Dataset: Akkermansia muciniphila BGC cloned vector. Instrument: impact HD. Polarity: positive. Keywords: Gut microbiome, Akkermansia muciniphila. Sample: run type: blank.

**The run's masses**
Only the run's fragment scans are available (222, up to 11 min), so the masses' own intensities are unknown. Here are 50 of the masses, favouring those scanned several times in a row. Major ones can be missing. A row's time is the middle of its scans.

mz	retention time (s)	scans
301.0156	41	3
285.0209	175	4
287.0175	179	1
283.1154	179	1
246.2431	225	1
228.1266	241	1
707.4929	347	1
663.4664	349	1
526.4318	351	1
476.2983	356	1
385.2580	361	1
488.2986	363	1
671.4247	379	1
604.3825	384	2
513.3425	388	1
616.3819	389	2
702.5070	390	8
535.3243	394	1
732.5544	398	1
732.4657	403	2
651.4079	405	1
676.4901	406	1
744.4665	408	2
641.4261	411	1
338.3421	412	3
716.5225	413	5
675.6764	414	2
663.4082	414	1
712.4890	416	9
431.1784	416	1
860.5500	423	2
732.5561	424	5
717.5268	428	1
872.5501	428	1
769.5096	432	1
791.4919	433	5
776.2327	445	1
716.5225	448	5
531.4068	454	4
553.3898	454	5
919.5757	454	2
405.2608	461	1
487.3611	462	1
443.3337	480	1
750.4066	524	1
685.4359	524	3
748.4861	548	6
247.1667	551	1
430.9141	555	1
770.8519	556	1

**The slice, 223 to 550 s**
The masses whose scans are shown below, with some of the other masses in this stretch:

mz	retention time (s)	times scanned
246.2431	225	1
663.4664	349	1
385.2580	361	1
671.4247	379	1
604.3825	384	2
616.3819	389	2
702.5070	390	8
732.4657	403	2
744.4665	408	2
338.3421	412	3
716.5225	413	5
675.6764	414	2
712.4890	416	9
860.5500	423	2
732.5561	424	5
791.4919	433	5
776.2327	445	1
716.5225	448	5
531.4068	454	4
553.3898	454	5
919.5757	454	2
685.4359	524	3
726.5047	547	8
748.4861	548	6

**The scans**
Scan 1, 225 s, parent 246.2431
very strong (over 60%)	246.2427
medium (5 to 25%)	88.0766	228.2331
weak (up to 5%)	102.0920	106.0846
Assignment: Ion formula C14H32NO2+; adduct and structure open.
Fragment ions:
  m/z 228.2331 C14H30NO+ (H2O lost)
  m/z 246.2427 precursor

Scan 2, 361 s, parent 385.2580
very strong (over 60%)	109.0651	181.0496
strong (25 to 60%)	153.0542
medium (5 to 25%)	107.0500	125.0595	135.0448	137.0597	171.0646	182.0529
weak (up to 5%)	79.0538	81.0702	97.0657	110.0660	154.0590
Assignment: Likely formula C21H36O6 ([M+H]+, ion C21H37O6+).
Ranked candidates for C21H36O6 [M+H]+:
  tributyl cyclohexane-1,2,3-tricarboxylate, CCCCOC(=O)C1CCCC(C(=O)OCCCC)C1C(=O)OCCCC (0.22)
  tributyl cyclohexane-1,2,4-tricarboxylate, CCCCOC(=O)C1CCC(C(=O)OCCCC)C(C(=O)OCCCC)C1 (0.15)
  tris(2-methylpropyl) cyclohexane-1,2,3-tricarboxylate, CC(C)COC(=O)C1CCCC(C(=O)OCC(C)C)C1C(=O)OCC(C)C (0.09)
  tributyl cyclohexane-1,3,5-tricarboxylate, CCCCOC(=O)C1CC(C(=O)OCCCC)CC(C(=O)OCCCC)C1 (0.06)
  tris(2-methylpropyl) cyclohexane-1,2,4-tricarboxylate, CC(C)COC(=O)C1CCC(C(=O)OCC(C)C)C(C(=O)OCC(C)C)C1 (0.06)
  something else (0.42)
Fragment ions:
  m/z 79.0538 C6H7+
  m/z 107.0500 C7H7O+
  m/z 109.0651 C7H9O+
  m/z 125.0595 C7H9O2+
  m/z 135.0448 C8H7O2+
  m/z 137.0597 C8H9O2+
  m/z 153.0542 C8H9O3+
  m/z 181.0496 C9H9O4+

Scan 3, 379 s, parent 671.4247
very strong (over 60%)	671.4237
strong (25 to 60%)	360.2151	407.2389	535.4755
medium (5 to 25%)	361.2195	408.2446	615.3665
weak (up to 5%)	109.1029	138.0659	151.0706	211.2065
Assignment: Formula C35H61FN6OS ([M+K]+), rings plus double bonds: 8. No structure assigned.
Fragment ions:
  m/z 138.0659 C6H8N3O+
  m/z 151.0706 C5H12FN2S+
  m/z 211.2065 C14H27O+
  m/z 535.4755 C32H60FN4O+ (C3HKN2S lost)
  m/z 615.3665 C31H53FKN6OS+ (C4H8 lost)
  m/z 671.4237 precursor

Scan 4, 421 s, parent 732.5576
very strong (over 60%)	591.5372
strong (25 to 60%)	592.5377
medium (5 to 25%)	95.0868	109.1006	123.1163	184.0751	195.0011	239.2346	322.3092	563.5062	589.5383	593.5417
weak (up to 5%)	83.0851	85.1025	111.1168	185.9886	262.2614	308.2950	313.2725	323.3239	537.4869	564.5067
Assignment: Ion formula C40H79NO8P+; adduct and structure open. Likely class: Glycerophospholipids.
Fragment ions:
  m/z 83.0851 C6H11+
  m/z 85.1025 C6H13+
  m/z 95.0868 C7H11+
  m/z 109.1006 C8H13+
  m/z 123.1163 C9H15+
  m/z 308.2950 C20H38NO+
  m/z 537.4869 C34H65O4+ (C6H14NO4P lost)
  m/z 563.5062 C36H67O4+ (C4H12NO4P lost)
  m/z 591.5372 C38H71O4+ (C2H8NO4P lost)

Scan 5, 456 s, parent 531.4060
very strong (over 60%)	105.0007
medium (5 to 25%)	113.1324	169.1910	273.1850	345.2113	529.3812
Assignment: Likely formula C30H58O5S ([M+H]+, ion C30H59O5S+). A better scan would help confirm this.
Ranked candidates for C30H58O5S [M+H]+:
  Didodecyl 3,3'-sulphinylbispropionate, CCCCCCCCCCCCOC(=O)CC[S+]([O-])CCC(=O)OCCCCCCCCCCCC (0.39)
  something else (0.61)
Fragment ions:
  m/z 105.0007 C3H5O2S+
  m/z 113.1324 C8H17+
  m/z 273.1850 C18H25O2+
  m/z 345.2113 C18H33O4S+ (C12H26O lost)

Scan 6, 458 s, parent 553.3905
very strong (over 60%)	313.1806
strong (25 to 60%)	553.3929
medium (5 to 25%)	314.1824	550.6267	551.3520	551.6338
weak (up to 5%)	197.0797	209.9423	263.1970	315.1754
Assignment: Elutes with scan 5, and the two masses fit one molecule, C30H58O5S, as [M+H]+ there and [M+Na]+ here. That would make the ion C30H58NaO5S+.
Ranked candidates for C30H58O5S [M+Na]+:
  Didodecyl 3,3'-sulphinylbispropionate, CCCCCCCCCCCCOC(=O)CC[S+]([O-])CCC(=O)OCCCCCCCCCCCC (0.37)
  something else (0.63)
Fragment ions:
  m/z 313.1806 C15H30NaO3S+
  m/z 553.3929 precursor

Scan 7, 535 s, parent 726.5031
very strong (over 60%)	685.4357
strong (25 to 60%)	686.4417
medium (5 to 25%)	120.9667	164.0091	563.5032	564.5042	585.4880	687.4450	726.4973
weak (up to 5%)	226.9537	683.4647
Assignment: Tentative composition C38H74NNaO8P+. Some main peaks are unassigned, so the spectrum may be mixed.

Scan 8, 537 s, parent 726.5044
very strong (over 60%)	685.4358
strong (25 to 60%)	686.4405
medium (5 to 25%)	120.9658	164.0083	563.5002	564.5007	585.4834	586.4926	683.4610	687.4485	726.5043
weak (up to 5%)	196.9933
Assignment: Tentative composition C38H74NNaO8P+. Some main peaks are unassigned, so the spectrum may be mixed.

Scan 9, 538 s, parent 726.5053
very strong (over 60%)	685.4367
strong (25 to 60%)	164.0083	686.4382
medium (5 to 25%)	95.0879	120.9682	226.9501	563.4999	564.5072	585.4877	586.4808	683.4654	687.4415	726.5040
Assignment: Tentative composition C38H74NNaO8P+. Some main peaks are unassigned, so the spectrum may be mixed.

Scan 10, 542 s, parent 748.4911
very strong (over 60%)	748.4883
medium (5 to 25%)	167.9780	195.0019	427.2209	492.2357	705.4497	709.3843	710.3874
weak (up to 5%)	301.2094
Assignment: Tentative composition C40H72NNaO8P+.

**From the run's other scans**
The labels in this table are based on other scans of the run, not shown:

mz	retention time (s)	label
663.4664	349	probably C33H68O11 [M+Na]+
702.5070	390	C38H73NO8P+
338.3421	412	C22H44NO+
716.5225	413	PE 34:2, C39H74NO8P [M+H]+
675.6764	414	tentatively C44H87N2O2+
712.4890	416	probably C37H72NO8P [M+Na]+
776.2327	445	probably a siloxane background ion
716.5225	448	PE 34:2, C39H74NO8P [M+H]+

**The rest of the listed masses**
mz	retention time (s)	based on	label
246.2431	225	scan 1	C14H32NO2+
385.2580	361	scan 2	probably C21H36O6 [M+H]+
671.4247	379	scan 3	probably C35H61FN6OS [M+K]+
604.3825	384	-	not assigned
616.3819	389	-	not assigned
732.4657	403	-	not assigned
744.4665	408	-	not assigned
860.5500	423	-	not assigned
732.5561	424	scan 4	C40H79NO8P+
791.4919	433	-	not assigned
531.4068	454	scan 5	probably C30H58O5S [M+H]+
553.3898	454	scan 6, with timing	probably [M+Na]+ of the molecule that gives 531.4068 (C30H58O5S)
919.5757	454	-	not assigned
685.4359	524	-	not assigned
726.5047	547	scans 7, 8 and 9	tentatively C38H74NNaO8P+ (the spectrum may be mixed)
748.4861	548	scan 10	tentatively C40H72NNaO8P+

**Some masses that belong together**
- At 454 s, 2 masses probably come from one molecule, C30H58O5S: 531.4068 [M+H]+ and 553.3898 [M+Na]+.